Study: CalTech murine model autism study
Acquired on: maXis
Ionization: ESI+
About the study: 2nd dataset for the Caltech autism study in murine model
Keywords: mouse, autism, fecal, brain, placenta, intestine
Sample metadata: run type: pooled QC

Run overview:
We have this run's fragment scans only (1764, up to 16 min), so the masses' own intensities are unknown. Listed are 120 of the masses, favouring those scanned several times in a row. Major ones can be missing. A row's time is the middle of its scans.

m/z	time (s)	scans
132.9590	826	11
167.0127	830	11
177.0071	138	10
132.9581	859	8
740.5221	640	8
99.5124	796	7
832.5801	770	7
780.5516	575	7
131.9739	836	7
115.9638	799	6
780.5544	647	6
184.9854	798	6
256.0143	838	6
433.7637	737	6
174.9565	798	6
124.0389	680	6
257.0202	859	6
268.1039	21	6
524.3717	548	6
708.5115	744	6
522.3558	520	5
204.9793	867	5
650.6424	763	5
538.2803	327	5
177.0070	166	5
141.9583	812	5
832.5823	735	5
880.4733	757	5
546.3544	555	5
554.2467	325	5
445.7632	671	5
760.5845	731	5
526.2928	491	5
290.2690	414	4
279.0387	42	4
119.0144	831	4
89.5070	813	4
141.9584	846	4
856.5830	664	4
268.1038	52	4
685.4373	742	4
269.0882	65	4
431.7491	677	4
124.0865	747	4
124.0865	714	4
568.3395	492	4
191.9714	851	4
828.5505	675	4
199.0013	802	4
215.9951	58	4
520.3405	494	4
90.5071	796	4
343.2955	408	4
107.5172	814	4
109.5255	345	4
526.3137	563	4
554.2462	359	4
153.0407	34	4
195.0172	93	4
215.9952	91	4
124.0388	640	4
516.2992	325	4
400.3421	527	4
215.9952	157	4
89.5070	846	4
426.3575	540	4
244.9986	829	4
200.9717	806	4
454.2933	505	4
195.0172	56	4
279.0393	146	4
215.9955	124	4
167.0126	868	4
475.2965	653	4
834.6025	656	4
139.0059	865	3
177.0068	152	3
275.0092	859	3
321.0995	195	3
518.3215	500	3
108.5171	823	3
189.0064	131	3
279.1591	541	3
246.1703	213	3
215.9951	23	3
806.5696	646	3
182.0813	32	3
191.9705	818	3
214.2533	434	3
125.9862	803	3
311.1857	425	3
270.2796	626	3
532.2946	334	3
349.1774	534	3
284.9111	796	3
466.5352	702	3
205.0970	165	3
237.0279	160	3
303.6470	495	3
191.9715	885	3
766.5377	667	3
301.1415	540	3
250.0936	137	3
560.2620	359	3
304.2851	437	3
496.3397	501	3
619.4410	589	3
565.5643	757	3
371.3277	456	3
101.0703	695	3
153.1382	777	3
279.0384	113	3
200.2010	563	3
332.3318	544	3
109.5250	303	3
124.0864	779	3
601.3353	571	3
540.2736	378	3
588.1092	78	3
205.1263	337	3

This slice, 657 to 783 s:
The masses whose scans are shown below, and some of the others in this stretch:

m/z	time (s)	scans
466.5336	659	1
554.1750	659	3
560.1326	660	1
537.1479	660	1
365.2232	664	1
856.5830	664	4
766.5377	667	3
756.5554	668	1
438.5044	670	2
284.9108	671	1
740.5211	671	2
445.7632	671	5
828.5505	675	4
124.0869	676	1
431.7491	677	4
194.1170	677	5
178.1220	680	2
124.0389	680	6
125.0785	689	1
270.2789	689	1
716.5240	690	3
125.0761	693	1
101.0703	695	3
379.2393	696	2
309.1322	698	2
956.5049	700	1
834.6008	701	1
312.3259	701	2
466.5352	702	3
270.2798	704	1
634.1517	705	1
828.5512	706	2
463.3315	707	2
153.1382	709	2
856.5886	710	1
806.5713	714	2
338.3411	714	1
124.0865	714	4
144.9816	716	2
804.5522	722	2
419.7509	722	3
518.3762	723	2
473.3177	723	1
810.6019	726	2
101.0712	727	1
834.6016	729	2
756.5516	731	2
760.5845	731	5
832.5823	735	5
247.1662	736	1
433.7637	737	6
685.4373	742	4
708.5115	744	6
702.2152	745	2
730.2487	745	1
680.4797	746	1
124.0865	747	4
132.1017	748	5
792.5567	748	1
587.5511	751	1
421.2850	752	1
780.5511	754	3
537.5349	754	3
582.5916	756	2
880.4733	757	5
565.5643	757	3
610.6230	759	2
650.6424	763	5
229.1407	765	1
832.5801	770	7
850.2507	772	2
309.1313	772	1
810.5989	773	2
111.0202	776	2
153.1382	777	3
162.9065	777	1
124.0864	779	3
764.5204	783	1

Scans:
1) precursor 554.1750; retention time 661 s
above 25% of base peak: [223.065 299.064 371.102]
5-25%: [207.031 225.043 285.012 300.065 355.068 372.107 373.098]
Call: Reads as siloxane background ion. Confidence 0.95.

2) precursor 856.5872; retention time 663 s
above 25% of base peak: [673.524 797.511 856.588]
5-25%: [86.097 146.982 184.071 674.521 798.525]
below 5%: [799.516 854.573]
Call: The ion is C48H84NNaO8P+. A better scan would help confirm this. Confidence 0.95.
Assigned peaks:
  856.588 precursor
  797.511 C45H75NaO8P+ (loss of C3H9N)
  146.982 C2H5NaO4P+
  86.097 C5H12N+

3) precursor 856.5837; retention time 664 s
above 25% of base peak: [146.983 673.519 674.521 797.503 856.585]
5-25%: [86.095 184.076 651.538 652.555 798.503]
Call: Ion C48H84NNaO8P+, likely [M+Na]+ of C48H84NO8P; structure open. Confidence 0.75.
Assigned peaks:
  856.585 precursor
  798.503 C44H74NNaO8P+ (loss of C4H10)
  797.503 C45H75NaO8P+ (loss of C3H9N)
  184.076 C12H10NO+
  86.095 C5H12N+

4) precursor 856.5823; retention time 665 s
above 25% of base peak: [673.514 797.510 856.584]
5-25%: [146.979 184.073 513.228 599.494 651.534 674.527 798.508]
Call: Tentatively the lipid PC 40:6 (C48H84NO8P, [M+Na]+). Confidence 0.52.
Assigned peaks:
  856.584 precursor
  798.508 C44H74NNaO8P+ (loss of C4H10)
  797.510 C45H75NaO8P+ (loss of C3H9N)

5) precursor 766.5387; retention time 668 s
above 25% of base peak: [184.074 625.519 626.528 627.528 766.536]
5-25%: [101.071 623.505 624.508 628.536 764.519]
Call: The ion is C43H77NO8P+. A better scan would help confirm this. Confidence 0.97.
Assigned peaks:
  766.536 precursor
  626.528 C37H73NO4P+
  625.519 C41H69O4+
  624.508 C37H71NO4P+
  623.505 C41H67O4+

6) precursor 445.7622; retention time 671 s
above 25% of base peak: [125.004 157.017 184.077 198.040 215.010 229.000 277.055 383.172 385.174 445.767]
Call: No annotation.

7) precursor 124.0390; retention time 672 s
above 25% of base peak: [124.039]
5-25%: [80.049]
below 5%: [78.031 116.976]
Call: Ion C6H6NO2+, likely [M+H]+ of C6H5NO2; structure open.

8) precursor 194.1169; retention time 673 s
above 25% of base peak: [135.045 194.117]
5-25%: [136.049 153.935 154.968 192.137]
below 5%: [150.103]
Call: Best ion formula, uncertain: C11H16NO2+. Confidence 0.88.
Assigned peaks:
  194.117 precursor
  135.045 C8H7O2+ (loss of C3H9N)

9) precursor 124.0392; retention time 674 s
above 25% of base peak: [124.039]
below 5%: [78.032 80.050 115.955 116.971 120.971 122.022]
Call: [M+H]+ of C6H5NO2; best candidate, uncertain: nicotinic acid, O=C(O)c1cccnc1.

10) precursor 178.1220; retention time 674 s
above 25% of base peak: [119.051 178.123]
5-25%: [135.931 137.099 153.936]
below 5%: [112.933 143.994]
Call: The ion is C11H16NO+. A better scan would help confirm this.

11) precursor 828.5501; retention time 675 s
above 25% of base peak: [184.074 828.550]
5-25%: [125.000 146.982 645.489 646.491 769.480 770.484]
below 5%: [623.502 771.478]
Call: Best ion formula, uncertain: C46H80NNaO8P+. Confidence 0.89. Likely class: Glycerophospholipids.
Assigned peaks:
  828.550 precursor
  769.480 C43H71NaO8P+ (loss of C3H9N)
  146.982 C2H5NaO4P+

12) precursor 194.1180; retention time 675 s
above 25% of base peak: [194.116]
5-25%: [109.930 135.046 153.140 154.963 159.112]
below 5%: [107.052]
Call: Best ion formula, uncertain: C11H16NO2+.

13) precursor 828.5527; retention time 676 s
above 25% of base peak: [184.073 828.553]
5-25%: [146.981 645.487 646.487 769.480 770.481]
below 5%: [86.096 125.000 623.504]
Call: Best ion formula, uncertain: C46H80NNaO8P+. Confidence 0.89.
Assigned peaks:
  828.553 precursor
  769.480 C43H71NaO8P+ (loss of C3H9N)
  146.981 C2H5NaO4P+
  86.096 C5H12N+

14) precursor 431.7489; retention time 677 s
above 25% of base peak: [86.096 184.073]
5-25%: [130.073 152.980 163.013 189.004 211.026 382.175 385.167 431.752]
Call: Not annotated.

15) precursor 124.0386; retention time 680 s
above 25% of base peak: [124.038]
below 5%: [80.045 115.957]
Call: The ion is C6H6NO2+. A better scan would help confirm this.

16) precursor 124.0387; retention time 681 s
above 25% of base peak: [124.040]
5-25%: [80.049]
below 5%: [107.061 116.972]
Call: Ion C6H6NO2+, likely [M+H]+ of C6H5NO2; structure open.

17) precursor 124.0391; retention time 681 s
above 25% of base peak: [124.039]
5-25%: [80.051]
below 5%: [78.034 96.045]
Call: [M+H]+ of C6H5NO2; probably nicotinic acid, O=C(O)c1cccnc1 or a near isomer. Confidence 0.70. Likely class: Pyridines and derivatives.
Assigned peaks:
  124.039 precursor
  96.045 C5H6NO+ (loss of CO)
  80.051 C5H6N+ (loss of CO2)
  78.034 C5H4N+ (loss of CH2O2)
Candidates for C6H5NO2 [M+H]+, with the chance of each:
  nicotinic acid, O=C(O)c1cccnc1: 0.44
  none of these: 0.56

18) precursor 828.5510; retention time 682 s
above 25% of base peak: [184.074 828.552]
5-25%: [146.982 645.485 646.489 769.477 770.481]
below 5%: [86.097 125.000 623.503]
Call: Best ion formula, uncertain: C46H80NNaO8P+. Confidence 0.89. Likely class: Glycerophospholipids.
Assigned peaks:
  828.552 precursor
  769.477 C43H71NaO8P+ (loss of C3H9N)
  646.489 C37H70NNaO4P+
  146.982 C2H5NaO4P+
  86.097 C5H12N+

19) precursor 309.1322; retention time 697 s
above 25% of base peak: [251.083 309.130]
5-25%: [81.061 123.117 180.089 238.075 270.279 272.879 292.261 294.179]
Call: Precursor loses C5H7NO3 to 180.089.

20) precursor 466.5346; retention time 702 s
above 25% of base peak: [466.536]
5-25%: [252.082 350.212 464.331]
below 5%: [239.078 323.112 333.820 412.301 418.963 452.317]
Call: Best ion formula, uncertain: C32H68N+.

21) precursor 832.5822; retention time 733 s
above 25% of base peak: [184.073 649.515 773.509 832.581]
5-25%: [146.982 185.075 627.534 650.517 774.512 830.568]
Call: Best ion formula, uncertain: C46H84NNaO8P+. Confidence 0.61. Likely class: Glycerophospholipids.
Assigned peaks:
  832.581 precursor
  773.509 C43H75NaO8P+ (loss of C3H9N)
  146.982 C2H5NaO4P+

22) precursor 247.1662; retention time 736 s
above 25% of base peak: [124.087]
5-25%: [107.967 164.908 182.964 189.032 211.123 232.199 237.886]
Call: Best ion formula, uncertain: C12H19N6+. A better scan would help confirm this. Confidence 0.90.
Assigned peaks:
  124.087 C6H10N3+

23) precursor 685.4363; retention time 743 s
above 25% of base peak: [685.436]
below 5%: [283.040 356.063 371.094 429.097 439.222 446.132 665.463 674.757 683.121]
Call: The ion is C42H63NaO4P+. This ion alone may not settle the call.

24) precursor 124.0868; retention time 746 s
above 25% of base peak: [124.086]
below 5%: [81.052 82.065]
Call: Ion C6H10N3+, likely [M+H]+ of C6H9N3; structure open. A better scan would help confirm this. Confidence 0.79.
Assigned peaks:
  124.086 precursor
  82.065 C5H8N+ (loss of CH2N2)
Candidates for C6H9N3 [M+H]+, with the chance of each:
  2-amino-4,6-dimethylpyrimidine, Cc1cc(C)nc(N)n1: 0.29
  2-(4,5-dihydro-1H-imidazol-2-yl)-2-azabicyclo[1.1.0]butane, C1CNC(N2C3CC32)=N1: 0.05
  7-methyl-5H-1,3-diazepin-2-amine, CC1=CCC=NC(N)=N1: 0.03
  none of these: 0.63

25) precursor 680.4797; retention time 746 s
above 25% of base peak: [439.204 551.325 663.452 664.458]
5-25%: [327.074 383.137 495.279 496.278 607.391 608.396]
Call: [M+NH4]+ of C42H63O4P, probably Tris(2,4-di-tert-butylphenyl)phosphate, CC(C)(C)c1ccc(OP(=O)(Oc2ccc(C(C)(C)C)cc2C(C)(C)C)Oc2ccc(C(C)(C)C)cc2C(C)(C)C)c(C(C)(C)C)c1. Confidence 0.82. Likely class: Organic phosphoric acids and derivatives.
Assigned peaks:
  663.452 C42H64O4P+ (loss of NH3)
  607.391 C38H56O4P+ (loss of C4H11N)
  551.325 C34H48O4P+
  439.204 C26H32O4P+
  383.137 C22H24O4P+
Candidates for C42H63O4P [M+NH4]+, with the chance of each:
  Tris(2,4-di-tert-butylphenyl)phosphate, CC(C)(C)c1ccc(OP(=O)(Oc2ccc(C(C)(C)C)cc2C(C)(C)C)Oc2ccc(C(C)(C)C)cc2C(C)(C)C)c(C(C)(C)C)c1: 0.82
  none of these: 0.18

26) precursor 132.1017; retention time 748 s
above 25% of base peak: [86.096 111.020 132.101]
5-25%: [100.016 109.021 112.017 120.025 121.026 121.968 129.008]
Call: Ion C6H14NO2+, likely [M+H]+ of C6H13NO2; structure open.

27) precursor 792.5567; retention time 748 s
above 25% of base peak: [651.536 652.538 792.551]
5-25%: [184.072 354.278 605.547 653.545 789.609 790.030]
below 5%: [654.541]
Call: Best ion formula, uncertain: C45H79NO8P+. Confidence 0.82. Likely class: Glycerophospholipids.
Assigned peaks:
  792.551 precursor
  651.536 C43H71O4+
  605.547 C39H73O4+
  184.072 C5H15NO4P+

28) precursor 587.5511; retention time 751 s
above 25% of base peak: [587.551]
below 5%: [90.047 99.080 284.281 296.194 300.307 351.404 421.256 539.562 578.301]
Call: Best ion formula, uncertain: C36H72N2NaO2+. This ion alone may not settle the call.

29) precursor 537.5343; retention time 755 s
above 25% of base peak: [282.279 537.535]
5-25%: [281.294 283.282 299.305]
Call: [M+H]+ of C34H68N2O2; a weak lead is N-[2-(hexadecanoylamino)ethyl]hexadecanamide, CCCCCCCCCCCCCCCC(=O)NCCNC(=O)CCCCCCCCCCCCCCC or something close to it. Confidence 0.51.
Assigned peaks:
  537.535 precursor
  299.305 C18H39N2O+
  282.279 C18H36NO+
  281.294 C18H37N2+
Candidates for C34H68N2O2 [M+H]+, with the chance of each:
  N-[2-(hexadecanoylamino)ethyl]hexadecanamide, CCCCCCCCCCCCCCCC(=O)NCCNC(=O)CCCCCCCCCCCCCCC: 0.49
  none of these: 0.51

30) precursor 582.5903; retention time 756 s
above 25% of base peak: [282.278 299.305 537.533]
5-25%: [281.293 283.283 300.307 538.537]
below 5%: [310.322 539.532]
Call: [M+NH4]+ of C36H72N2O2; probably N-[2-(hexadecanoylamino)ethyl]octadecanamide, CCCCCCCCCCCCCCCCCC(=O)NCCNC(=O)CCCCCCCCCCCCCCC or a near isomer. Confidence 0.74.
Assigned peaks:
  537.533 C34H69N2O2+ (loss of C2H7N)
  299.305 C18H39N2O+
  282.278 C18H36NO+
  281.293 C18H37N2+

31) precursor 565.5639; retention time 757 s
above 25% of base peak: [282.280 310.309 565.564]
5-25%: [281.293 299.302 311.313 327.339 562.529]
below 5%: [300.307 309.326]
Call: Appears at about the same time as scan 30, and the two masses fit one molecule, C36H72N2O2, as [M+NH4]+ there and [M+H]+ here. [M+H]+ of C36H72N2O2; probably N-[2-(hexadecanoylamino)ethyl]octadecanamide, CCCCCCCCCCCCCCCCCC(=O)NCCNC(=O)CCCCCCCCCCCCCCC or a near isomer. A better scan would help confirm this. Confidence 0.74.
Assigned peaks:
  565.564 precursor
  310.309 C20H40NO+
  309.326 C20H41N2+
  282.280 C18H36NO+
  281.293 C18H37N2+

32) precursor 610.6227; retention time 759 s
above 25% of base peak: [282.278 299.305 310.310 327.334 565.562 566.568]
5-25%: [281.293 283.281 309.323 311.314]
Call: Formula candidates: C38H80N3O2+, score 0.13. Precursor loses C2H7N to 565.562.

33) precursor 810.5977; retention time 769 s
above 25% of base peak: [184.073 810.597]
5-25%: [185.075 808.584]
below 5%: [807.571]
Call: PC 38:4, C46H84NO8P, [M+H]+; phosphatidylcholine by its class-specific fragments. Sum composition; the individual chains are not resolved.
Assigned peaks:
  810.597 precursor
  184.073 C5H15NO4P+

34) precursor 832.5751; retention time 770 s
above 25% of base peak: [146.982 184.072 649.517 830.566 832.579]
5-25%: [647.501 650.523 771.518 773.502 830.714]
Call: Appears at about the same time as scan 33, and the two masses fit one molecule, C46H84NO8P, as [M+H]+ there and [M+Na]+ here. That would make the ion C46H84NNaO8P+.
Assigned peaks:
  832.579 precursor
  773.502 C43H75NaO8P+ (loss of C3H9N)
  146.982 C2H5NaO4P+

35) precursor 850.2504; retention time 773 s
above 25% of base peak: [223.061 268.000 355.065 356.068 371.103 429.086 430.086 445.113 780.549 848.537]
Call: Reads as siloxane background ion. A better scan would help confirm this. Confidence 0.93.

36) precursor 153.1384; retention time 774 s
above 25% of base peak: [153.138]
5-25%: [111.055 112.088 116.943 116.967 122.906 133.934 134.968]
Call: Best ion formula, uncertain: C9H17N2+. A better scan would help confirm this.

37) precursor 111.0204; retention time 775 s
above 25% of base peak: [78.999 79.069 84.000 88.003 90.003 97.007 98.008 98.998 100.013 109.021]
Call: Best ion formula, uncertain: C2H8O3P+. A better scan would help confirm this. Much of the strong signal is not assigned to this ion.

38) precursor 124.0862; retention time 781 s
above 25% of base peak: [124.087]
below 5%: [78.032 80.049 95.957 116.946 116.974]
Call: Ion C6H10N3+, likely [M+H]+ of C6H9N3; structure open.

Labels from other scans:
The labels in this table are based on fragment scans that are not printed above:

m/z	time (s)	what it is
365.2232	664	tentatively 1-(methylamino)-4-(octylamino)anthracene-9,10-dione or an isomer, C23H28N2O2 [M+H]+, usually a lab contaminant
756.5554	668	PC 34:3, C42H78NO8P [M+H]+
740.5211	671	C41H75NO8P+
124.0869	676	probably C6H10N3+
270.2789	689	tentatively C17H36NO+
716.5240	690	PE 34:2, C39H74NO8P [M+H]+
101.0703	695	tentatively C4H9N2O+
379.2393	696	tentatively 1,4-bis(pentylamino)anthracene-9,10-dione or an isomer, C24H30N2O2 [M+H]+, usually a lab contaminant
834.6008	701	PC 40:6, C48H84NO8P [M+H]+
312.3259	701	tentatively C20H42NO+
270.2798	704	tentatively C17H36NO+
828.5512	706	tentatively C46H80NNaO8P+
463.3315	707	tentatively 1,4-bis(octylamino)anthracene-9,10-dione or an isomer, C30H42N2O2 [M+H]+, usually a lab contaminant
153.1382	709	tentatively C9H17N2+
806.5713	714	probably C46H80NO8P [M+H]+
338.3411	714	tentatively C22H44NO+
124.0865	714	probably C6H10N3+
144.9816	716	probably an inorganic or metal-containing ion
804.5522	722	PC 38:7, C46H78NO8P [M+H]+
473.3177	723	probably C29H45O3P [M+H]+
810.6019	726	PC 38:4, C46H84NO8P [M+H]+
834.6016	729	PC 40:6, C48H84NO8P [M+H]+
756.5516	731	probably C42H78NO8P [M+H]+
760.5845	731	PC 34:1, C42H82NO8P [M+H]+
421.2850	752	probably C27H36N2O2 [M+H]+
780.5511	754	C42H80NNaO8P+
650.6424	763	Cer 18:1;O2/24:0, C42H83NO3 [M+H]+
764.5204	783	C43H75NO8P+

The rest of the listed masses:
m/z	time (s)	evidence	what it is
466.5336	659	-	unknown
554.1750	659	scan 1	probably a siloxane background ion
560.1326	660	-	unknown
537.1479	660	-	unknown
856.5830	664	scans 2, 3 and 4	tentatively PC 40:6, C48H84NO8P [M+Na]+
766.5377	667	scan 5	probably C43H77NO8P+
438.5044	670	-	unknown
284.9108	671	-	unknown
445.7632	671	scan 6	unknown
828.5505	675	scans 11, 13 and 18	tentatively C46H80NNaO8P+
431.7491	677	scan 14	unknown
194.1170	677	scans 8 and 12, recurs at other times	tentatively C11H16NO2+ (perhaps background, or a peak's tail)
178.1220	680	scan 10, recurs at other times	probably C11H16NO+ (perhaps background, or a peak's tail)
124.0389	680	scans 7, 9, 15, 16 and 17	likely nicotinic acid or an isomer, C6H5NO2 [M+H]+
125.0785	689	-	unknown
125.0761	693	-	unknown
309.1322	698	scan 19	unknown
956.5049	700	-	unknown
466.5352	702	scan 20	tentatively C32H68N+
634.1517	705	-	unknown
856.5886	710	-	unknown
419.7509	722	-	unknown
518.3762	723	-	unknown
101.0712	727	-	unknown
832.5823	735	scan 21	tentatively C46H84NNaO8P+
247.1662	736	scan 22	tentatively C12H19N6+
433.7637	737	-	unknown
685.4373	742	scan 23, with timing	probably [M+Na]+ of the molecule that gives 680.4797 (likely Tris(2,4-di-tert-butylphenyl)phosphate), usually a lab contaminant
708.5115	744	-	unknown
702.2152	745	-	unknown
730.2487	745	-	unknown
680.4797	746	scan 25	likely Tris(2,4-di-tert-butylphenyl)phosphate, C42H63O4P [M+NH4]+, usually a lab contaminant
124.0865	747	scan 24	probably C6H9N3 [M+H]+
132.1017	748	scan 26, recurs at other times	probably C6H13NO2 [M+H]+ (perhaps background, or a peak's tail)
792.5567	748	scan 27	tentatively C45H79NO8P+
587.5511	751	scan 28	tentatively C36H72N2NaO2+
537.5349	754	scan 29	tentatively N-[2-(hexadecanoylamino)ethyl]hexadecanamide or an isomer, C34H68N2O2 [M+H]+, usually a lab contaminant
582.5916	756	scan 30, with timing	probably [M+NH4]+ of the molecule that gives 565.5643 (likely N-[2-(hexadecanoylamino)ethyl]octadecanamide or an isomer), usually a lab contaminant
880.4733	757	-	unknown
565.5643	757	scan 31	likely N-[2-(hexadecanoylamino)ethyl]octadecanamide or an isomer, C36H72N2O2 [M+H]+, usually a lab contaminant
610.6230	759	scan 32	unknown
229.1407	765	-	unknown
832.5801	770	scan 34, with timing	probably [M+Na]+ of the molecule that gives 810.5989 (PC 38:4)
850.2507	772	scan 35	probably a siloxane background ion
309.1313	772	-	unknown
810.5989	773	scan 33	PC 38:4, C46H84NO8P [M+H]+
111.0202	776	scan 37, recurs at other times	tentatively C2H8O3P+ (the spectrum may be mixed) (perhaps background, or a peak's tail)
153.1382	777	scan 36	tentatively C9H17N2+
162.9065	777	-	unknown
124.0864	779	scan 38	probably C6H9N3 [M+H]+

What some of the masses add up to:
- At 746 s, 2 masses probably come from one molecule, likely Tris(2,4-di-tert-butylphenyl)phosphate (C42H63O4P), usually a lab contaminant: 680.4797 [M+NH4]+ and 685.4373 [M+Na]+.
- At 757 s, 2 masses probably come from one molecule, likely N-[2-(hexadecanoylamino)ethyl]octadecanamide or an isomer (C36H72N2O2), usually a lab contaminant: 565.5643 [M+H]+ and 582.5916 [M+NH4]+.
- At 773 s, 2 masses probably come from one molecule, PC 38:4 (C46H84NO8P): 810.5989 [M+H]+ and 832.5801 [M+Na]+.